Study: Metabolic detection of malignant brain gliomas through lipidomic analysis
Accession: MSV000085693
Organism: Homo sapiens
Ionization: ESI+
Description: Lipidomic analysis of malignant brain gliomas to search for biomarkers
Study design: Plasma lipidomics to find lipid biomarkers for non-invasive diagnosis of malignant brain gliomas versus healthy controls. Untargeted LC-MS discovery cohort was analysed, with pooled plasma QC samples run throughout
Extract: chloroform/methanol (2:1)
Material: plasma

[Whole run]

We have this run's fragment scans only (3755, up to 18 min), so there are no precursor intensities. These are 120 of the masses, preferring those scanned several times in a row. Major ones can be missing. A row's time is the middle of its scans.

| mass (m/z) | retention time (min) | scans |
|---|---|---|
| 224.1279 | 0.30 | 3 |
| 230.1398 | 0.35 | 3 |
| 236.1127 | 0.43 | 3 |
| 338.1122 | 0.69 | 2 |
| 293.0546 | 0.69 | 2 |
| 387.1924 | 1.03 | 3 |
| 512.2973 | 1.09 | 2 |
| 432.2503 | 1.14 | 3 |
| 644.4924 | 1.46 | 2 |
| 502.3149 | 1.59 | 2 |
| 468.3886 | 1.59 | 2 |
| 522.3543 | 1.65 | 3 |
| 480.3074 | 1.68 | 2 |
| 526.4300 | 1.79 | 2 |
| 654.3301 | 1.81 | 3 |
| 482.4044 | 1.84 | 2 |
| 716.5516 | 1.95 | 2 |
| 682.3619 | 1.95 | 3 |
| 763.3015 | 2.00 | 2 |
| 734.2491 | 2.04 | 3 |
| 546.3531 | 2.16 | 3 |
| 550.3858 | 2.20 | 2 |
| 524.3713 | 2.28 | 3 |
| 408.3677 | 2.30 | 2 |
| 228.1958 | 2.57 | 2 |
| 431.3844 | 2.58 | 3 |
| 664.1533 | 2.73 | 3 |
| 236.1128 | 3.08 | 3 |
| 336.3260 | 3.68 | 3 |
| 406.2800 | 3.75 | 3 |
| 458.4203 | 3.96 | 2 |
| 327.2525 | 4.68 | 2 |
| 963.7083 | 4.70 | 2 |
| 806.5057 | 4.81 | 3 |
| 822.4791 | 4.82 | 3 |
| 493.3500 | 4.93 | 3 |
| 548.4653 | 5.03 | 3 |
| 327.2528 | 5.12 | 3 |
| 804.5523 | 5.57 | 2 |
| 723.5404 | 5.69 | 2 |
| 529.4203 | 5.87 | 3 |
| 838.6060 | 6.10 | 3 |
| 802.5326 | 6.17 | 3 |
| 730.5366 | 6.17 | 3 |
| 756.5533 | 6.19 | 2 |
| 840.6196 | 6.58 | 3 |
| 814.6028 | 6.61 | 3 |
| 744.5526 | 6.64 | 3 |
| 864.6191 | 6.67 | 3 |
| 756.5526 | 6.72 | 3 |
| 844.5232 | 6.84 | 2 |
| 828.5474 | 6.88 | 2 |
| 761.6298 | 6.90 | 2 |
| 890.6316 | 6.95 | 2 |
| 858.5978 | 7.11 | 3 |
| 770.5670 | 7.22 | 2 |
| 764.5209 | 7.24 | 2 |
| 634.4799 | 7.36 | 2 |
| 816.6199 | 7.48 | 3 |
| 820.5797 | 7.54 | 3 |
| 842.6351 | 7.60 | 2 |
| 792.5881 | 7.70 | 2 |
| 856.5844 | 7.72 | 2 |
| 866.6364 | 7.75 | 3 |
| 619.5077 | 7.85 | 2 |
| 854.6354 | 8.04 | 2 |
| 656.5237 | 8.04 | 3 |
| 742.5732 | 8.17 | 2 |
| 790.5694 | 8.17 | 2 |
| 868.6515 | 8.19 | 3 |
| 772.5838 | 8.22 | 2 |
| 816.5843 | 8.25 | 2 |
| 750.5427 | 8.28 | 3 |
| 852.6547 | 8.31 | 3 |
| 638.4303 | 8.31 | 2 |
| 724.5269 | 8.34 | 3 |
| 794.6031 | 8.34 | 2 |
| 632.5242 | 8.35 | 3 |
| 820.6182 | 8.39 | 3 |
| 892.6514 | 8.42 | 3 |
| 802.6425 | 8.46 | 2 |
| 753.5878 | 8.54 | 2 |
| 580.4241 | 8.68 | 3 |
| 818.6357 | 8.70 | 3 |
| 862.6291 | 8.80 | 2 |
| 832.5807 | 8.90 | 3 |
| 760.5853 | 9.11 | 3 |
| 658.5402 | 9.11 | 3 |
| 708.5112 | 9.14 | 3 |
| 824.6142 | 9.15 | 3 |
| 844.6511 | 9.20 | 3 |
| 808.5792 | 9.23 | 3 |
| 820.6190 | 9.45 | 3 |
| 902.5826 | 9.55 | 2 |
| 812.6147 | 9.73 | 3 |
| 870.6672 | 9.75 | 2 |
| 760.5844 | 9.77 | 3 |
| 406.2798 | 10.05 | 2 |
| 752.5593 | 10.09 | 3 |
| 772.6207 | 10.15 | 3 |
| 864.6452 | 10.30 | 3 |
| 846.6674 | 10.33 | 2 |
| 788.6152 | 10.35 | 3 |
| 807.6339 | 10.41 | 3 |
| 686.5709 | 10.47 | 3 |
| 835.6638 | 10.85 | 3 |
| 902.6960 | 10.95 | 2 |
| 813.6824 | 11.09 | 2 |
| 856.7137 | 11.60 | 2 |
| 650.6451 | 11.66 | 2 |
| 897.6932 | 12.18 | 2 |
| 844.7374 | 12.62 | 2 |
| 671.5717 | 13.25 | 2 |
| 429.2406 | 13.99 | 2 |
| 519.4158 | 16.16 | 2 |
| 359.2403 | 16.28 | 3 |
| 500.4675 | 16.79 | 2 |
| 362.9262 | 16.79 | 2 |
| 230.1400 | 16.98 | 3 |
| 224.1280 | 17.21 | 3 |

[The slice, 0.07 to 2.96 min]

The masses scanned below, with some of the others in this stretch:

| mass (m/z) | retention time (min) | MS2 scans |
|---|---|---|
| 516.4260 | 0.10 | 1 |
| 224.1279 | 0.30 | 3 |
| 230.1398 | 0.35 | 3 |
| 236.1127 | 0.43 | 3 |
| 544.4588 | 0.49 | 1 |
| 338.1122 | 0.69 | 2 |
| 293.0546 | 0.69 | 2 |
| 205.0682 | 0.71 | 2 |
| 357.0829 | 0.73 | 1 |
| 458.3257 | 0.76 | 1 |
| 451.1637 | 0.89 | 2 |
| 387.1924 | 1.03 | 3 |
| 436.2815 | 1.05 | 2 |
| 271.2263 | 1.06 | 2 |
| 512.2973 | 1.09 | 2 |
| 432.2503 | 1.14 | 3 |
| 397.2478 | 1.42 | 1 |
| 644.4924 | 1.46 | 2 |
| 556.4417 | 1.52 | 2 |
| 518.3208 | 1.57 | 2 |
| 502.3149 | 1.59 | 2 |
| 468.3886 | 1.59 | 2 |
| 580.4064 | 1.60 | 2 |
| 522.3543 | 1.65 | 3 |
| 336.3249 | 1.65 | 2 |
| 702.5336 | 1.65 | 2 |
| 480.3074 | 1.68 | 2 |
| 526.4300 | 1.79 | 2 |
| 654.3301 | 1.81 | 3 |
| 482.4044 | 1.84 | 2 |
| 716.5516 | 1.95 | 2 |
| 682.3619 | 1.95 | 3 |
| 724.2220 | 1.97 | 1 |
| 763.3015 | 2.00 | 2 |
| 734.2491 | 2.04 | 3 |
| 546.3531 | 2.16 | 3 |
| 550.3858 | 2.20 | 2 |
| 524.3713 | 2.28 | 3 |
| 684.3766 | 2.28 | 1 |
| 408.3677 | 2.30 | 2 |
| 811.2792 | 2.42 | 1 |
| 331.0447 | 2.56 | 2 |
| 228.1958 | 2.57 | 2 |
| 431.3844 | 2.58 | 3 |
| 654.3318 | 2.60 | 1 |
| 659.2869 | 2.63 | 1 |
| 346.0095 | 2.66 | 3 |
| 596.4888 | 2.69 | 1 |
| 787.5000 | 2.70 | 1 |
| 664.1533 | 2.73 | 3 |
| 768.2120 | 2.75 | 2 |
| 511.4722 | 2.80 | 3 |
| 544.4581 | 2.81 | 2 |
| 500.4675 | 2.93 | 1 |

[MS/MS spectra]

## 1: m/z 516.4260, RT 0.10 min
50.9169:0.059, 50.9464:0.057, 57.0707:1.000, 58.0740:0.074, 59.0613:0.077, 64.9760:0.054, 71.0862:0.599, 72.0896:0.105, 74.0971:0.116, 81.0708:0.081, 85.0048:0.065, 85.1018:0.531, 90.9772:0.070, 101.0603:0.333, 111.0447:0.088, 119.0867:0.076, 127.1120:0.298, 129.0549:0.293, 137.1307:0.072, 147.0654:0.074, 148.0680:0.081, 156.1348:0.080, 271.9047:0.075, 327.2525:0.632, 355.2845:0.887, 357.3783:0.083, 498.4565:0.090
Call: Tentative formulas, best first: C29H58NO6+, score 0.82. If C29H58NO6+: fragment formulas: 355.2845 C21H39O4+, 327.2525 C19H35O4+, 147.0654 C6H11O4+, 129.0549 C6H9O3+, 127.1120 C8H15O+, 119.0867 C9H11+, 111.0447 C6H7O2+, 101.0603 C5H9O2+, 85.1018 C6H13+, 81.0708 C6H9+, 71.0862 C5H11+, 57.0707 C4H9+. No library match.

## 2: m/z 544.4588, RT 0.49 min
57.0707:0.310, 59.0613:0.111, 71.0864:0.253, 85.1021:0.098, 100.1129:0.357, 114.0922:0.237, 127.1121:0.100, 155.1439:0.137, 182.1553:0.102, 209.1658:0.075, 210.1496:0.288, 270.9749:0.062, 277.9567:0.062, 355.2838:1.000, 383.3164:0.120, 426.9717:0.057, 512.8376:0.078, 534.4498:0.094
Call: Tentative composition C31H62NO6+. Class: Glycerolipids.
Peaks: m/z 57.0707 C4H9+ | m/z 71.0864 C5H11+ | m/z 85.1021 C6H13+ | m/z 127.1121 C8H15O+ | m/z 155.1439 C10H19O+ | m/z 182.1553 C11H20NO+ | m/z 210.1496 C12H20NO2+ | m/z 355.2838 C21H39O4+ (loss of C10H23NO2) | m/z 383.3164 C23H43O4+ (loss of C8H19NO2)

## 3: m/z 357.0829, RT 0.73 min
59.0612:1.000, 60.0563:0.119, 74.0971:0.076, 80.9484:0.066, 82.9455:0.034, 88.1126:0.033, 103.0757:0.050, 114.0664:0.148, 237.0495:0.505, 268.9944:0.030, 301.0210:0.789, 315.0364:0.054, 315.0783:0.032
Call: Neutral losses: C4H8 to 301.0210. Low-mass fragments fit 74.0971 C4H12N+, 59.0612 C2H7N2+. Formula: undetermined. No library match.

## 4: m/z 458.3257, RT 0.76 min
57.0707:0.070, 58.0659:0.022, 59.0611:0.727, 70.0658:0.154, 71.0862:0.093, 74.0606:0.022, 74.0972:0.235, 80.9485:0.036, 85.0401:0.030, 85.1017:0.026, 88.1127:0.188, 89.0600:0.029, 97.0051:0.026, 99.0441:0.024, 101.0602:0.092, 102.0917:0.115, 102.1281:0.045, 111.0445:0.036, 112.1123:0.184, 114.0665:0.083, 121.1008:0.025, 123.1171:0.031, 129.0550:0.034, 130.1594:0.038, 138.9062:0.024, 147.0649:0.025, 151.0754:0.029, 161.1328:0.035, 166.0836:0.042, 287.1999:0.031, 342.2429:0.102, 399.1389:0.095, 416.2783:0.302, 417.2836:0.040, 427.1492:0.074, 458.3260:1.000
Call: Low-mass fragments fit 130.1594 C8H20N+, 112.1123 C7H14N+, 102.1281 C6H16N+, 88.1127 C5H14N+, 74.0972 C4H12N+, 71.0862 C5H11+, 70.0658 C4H8N+, 59.0611 C2H7N2+, 57.0707 C4H9+. Often a marker: 70.0658 (proline immonium); isomers are possible. Formula: undetermined. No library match.

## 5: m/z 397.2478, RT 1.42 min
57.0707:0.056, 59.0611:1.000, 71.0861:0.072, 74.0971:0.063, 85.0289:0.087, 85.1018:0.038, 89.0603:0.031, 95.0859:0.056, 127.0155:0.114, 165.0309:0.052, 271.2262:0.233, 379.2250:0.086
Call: Tentative formulas, best first: C24H33N2O3+, score 0.55. Top candidate: [M+H]+ of C24H32N2O3. If C24H33N2O3+: assigned ions: 165.0309 C7H5N2O3+, 95.0859 C7H11+, 85.0289 C4H5O2+, 74.0971 C4H12N+, 71.0861 C5H11+, 59.0611 C2H7N2+, 57.0707 C4H9+. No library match.

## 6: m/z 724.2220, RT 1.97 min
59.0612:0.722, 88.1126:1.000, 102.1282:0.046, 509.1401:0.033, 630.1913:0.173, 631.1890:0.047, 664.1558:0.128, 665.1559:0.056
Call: Low-mass fragments fit 88.1126 C5H14N+, 59.0612 C2H7N2+. Formula: undetermined. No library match.

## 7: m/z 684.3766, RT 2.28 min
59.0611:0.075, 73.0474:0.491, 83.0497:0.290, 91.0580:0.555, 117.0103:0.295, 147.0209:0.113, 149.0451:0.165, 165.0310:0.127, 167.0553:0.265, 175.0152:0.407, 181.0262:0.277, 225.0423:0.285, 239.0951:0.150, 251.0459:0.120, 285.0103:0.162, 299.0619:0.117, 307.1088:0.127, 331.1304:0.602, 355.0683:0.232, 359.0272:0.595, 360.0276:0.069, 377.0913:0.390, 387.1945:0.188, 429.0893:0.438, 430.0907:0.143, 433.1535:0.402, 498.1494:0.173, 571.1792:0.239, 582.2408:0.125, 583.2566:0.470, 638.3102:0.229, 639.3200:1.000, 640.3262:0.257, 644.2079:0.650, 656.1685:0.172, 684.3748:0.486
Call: Neutral losses: C2H7N to 639.3200. Low-mass fragments fit 83.0497 C5H7O+, 59.0611 C2H7N2+. Formula: undetermined. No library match.

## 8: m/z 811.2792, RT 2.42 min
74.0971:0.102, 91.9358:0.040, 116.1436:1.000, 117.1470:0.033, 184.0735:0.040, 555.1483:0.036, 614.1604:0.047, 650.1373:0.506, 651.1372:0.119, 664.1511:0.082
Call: Low-mass fragments fit 116.1436 C7H18N+, 74.0971 C4H12N+. Formula: undetermined. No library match.

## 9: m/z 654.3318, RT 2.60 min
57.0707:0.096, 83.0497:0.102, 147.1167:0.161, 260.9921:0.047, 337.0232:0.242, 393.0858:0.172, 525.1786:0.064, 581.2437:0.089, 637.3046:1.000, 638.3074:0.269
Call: [M+NH4]+ of C33H50O8P2; best candidate, uncertain: CC(C)(C)c1ccc(OP2(=O)OCC3(CO2)COP(=O)(Oc2ccc(C(C)(C)C)cc2C(C)(C)C)OC3)c(C(C)(C)C)c1.
Peaks: m/z 57.0707 C4H9+ | m/z 83.0497 C5H7O+ | m/z 147.1167 C11H15+ | m/z 260.9921 C5H11O8P2+ | m/z 393.0858 C15H23O8P2+ | m/z 525.1786 C25H35O8P2+ (loss of C8H19N) | m/z 581.2437 C29H43O8P2+ (loss of C4H11N) | m/z 637.3046 C33H51O8P2+ (loss of NH3)
Ranked candidates for C33H50O8P2 [M+NH4]+: CC(C)(C)c1ccc(OP2(=O)OCC3(CO2)COP(=O)(Oc2ccc(C(C)(C)C)cc2C(C)(C)C)OC3)c(C(C)(C)C)c1, p=63% | none of these, p=37%

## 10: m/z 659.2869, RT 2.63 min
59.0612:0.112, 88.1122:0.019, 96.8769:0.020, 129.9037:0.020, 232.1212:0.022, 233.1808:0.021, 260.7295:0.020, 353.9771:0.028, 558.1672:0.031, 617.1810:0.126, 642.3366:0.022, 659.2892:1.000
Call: Appears at about the same time as scan 9, and the two masses fit one molecule, C33H50O8P2, as [M+NH4]+ there and [M+Na]+ here. So this ion is probably C33H50NaO8P2+.

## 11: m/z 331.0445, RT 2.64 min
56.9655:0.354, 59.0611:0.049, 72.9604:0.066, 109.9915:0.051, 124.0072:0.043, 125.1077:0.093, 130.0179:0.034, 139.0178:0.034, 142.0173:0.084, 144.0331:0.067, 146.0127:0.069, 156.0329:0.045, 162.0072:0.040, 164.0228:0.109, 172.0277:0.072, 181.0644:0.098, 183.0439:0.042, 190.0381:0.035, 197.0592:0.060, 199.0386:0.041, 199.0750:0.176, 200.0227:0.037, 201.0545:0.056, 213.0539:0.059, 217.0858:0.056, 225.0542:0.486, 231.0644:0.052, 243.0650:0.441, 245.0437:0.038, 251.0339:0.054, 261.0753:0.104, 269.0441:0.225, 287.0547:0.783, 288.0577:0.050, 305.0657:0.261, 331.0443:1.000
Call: Neutral losses: CO2 to 287.0547. Low-mass fragments fit 125.1077 C7H13N2+, 59.0611 C2H7N2+. Formula: undetermined. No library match.

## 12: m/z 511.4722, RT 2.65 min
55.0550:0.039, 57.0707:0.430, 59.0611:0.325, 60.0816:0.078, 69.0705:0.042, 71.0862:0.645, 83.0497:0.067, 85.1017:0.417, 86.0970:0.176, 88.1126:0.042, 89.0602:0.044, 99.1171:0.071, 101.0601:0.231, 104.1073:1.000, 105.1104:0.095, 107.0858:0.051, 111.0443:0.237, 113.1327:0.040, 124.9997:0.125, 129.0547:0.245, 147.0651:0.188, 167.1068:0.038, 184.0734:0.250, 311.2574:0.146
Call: Low-mass fragments fit 107.0858 C8H11+, 104.1073 C5H14NO+, 99.1171 C7H15+, 86.0970 C5H12N+, 85.1017 C6H13+, 83.0497 C5H7O+, 71.0862 C5H11+, 60.0816 C3H10N+, 59.0611 C2H7N2+, 57.0707 C4H9+. Often a marker: 104.1073 (choline); isomers are possible. Formula: undetermined. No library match.

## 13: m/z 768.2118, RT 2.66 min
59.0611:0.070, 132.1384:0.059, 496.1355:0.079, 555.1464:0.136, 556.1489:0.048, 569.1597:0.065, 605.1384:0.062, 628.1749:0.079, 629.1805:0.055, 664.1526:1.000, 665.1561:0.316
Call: Low-mass fragments fit 132.1384 C7H18NO+, 59.0611 C2H7N2+. Formula: undetermined. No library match.

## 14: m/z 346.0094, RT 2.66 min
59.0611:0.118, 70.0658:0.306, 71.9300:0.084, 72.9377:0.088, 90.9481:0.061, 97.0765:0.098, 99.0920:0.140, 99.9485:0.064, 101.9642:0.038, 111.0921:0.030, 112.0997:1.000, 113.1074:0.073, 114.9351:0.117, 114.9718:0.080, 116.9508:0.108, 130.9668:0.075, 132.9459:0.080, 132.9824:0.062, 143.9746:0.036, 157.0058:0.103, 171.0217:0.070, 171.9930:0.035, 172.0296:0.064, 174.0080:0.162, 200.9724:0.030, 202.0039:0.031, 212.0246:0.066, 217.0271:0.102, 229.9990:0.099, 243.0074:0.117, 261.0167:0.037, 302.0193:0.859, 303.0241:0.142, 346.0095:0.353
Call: Likely iron adduct ion: FeC10H14N2O8+.

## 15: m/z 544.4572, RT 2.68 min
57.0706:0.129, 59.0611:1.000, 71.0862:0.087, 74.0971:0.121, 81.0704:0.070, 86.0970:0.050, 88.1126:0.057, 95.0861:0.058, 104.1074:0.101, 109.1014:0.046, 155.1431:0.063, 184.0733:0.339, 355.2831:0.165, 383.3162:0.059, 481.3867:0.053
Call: Low-mass fragments fit 104.1074 C5H14NO+, 95.0861 C7H11+, 88.1126 C5H14N+, 81.0704 C6H9+, 74.0971 C4H12N+, 71.0862 C5H11+, 59.0611 C2H7N2+, 57.0706 C4H9+. Formula: undetermined. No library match.

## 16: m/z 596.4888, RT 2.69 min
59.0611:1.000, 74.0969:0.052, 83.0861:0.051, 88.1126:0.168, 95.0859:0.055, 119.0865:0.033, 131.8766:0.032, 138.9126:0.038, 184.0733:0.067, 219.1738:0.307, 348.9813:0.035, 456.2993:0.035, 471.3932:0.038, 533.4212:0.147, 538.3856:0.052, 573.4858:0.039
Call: Low-mass fragments fit 95.0859 C7H11+, 88.1126 C5H14N+, 83.0861 C6H11+, 74.0969 C4H12N+, 59.0611 C2H7N2+. Formula: undetermined. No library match.

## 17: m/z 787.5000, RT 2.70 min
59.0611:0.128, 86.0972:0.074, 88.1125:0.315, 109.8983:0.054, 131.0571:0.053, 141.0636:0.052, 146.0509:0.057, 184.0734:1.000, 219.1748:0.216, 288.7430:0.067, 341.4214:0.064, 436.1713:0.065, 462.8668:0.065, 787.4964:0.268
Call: Low-mass fragments fit 88.1125 C5H14N+, 86.0972 C5H12N+, 59.0611 C2H7N2+. Formula: undetermined. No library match.

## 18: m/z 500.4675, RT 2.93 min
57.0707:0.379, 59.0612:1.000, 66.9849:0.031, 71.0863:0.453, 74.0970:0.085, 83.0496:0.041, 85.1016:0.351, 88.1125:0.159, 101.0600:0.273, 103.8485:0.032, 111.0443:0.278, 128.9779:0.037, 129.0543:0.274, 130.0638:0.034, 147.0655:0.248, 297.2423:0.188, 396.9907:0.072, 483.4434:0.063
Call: Ion C30H62NO4+, likely [M+NH4]+ of C30H58O4; structure open. Class: Fatty Acyls.
Peaks: m/z 57.0707 C4H9+ | m/z 71.0863 C5H11+ | m/z 83.0496 C5H7O+ | m/z 85.1016 C6H13+ | m/z 101.0600 C5H9O2+ | m/z 111.0443 C6H7O2+ | m/z 129.0543 C6H9O3+ | m/z 147.0655 C6H11O4+ | m/z 483.4434 C30H59O4+ (loss of NH3)
Ranked candidates for C30H58O4 [M+NH4]+: bis(10-methylundecyl) hexanedioate, CC(C)CCCCCCCCCOC(=O)CCCCC(=O)OCCCCCCCCCC(C)C, p=26% | didodecyl hexanedioate, CCCCCCCCCCCCOC(=O)CCCCC(=O)OCCCCCCCCCCCC, p=10% | bis(2-butyloctyl) hexanedioate, CCCCCCC(CCCC)COC(=O)CCCCC(=O)OCC(CCCC)CCCCCC, p=4% | bis(2-ethyldecyl) hexanedioate, CCCCCCCCC(CC)COC(=O)CCCCC(=O)OCC(CC)CCCCCCCC, p=3% | none of these, p=57%

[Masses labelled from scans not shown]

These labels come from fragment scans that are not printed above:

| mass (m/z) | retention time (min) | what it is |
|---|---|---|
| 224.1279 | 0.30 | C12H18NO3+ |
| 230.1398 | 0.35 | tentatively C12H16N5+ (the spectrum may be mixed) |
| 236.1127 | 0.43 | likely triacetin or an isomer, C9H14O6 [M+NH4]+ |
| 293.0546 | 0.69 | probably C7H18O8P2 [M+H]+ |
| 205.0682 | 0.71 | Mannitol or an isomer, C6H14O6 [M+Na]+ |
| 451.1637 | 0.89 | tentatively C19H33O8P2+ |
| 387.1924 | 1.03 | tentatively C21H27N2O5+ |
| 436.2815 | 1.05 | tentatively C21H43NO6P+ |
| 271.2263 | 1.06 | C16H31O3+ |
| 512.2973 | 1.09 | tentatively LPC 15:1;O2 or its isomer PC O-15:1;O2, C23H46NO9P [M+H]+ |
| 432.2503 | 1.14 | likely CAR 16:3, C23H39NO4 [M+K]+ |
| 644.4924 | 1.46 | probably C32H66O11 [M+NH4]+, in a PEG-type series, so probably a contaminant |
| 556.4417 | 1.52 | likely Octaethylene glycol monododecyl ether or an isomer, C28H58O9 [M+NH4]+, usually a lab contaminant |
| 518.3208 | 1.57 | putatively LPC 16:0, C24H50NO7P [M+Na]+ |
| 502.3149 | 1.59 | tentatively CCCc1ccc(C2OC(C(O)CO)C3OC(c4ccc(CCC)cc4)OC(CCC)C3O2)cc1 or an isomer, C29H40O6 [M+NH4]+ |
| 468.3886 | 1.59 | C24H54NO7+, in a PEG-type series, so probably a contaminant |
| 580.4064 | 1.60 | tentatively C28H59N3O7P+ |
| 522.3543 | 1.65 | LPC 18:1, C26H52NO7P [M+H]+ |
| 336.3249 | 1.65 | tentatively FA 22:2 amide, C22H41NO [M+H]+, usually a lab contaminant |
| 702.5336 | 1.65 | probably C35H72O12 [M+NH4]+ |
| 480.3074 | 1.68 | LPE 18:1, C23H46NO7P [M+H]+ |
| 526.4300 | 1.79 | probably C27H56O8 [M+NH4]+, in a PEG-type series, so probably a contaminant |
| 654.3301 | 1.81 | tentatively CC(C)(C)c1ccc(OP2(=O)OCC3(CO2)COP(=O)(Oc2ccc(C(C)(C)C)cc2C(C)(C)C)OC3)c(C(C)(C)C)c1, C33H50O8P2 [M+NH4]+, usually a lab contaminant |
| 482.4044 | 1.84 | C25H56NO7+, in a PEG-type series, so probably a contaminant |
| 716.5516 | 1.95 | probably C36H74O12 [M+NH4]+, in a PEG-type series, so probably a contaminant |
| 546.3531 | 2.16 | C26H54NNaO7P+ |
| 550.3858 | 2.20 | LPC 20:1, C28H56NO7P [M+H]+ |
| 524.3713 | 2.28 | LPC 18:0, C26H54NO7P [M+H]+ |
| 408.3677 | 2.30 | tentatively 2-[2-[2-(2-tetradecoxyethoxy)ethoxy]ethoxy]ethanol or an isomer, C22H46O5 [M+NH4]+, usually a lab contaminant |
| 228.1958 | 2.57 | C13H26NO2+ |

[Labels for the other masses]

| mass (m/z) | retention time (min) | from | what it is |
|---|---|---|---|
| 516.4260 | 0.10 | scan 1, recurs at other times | unlabelled (perhaps background, or a peak's tail) |
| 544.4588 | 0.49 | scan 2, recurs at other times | tentatively C31H62NO6+ (perhaps background, or a peak's tail) |
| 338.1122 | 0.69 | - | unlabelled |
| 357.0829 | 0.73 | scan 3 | unlabelled |
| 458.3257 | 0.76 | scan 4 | unlabelled |
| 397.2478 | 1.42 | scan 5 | unlabelled |
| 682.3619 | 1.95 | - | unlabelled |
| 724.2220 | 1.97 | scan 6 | unlabelled |
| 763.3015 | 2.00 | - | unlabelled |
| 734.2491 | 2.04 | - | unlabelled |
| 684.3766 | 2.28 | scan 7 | unlabelled |
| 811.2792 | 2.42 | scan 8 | unlabelled |
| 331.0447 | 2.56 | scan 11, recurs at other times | unlabelled (perhaps background, or a peak's tail) |
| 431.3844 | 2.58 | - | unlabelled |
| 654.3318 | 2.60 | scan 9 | tentatively CC(C)(C)c1ccc(OP2(=O)OCC3(CO2)COP(=O)(Oc2ccc(C(C)(C)C)cc2C(C)(C)C)OC3)c(C(C)(C)C)c1, C33H50O8P2 [M+NH4]+, usually a lab contaminant |
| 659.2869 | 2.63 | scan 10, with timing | probably [M+Na]+ of the molecule that gives 654.3318 (C33H50O8P2), usually a lab contaminant |
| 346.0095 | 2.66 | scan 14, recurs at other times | probably an iron adduct ion (perhaps background, or a peak's tail) |
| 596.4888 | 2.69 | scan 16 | unlabelled |
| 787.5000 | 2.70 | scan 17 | unlabelled |
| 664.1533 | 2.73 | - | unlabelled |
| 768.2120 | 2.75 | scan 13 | unlabelled |
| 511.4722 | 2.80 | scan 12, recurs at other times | unlabelled (perhaps background, or a peak's tail) |
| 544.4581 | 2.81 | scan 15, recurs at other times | unlabelled (perhaps background, or a peak's tail) |
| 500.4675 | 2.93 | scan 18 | probably C30H58O4 [M+NH4]+ |

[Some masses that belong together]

- At 2.60 min, 2 masses probably come from one molecule, tentatively CC(C)(C)c1ccc(OP2(=O)OCC3(CO2)COP(=O)(Oc2ccc(C(C)(C)C)cc2C(C)(C)C)OC3)c(C(C)(C)C)c1 (C33H50O8P2), usually a lab contaminant: 654.3318 [M+NH4]+ and 659.2869 [M+Na]+.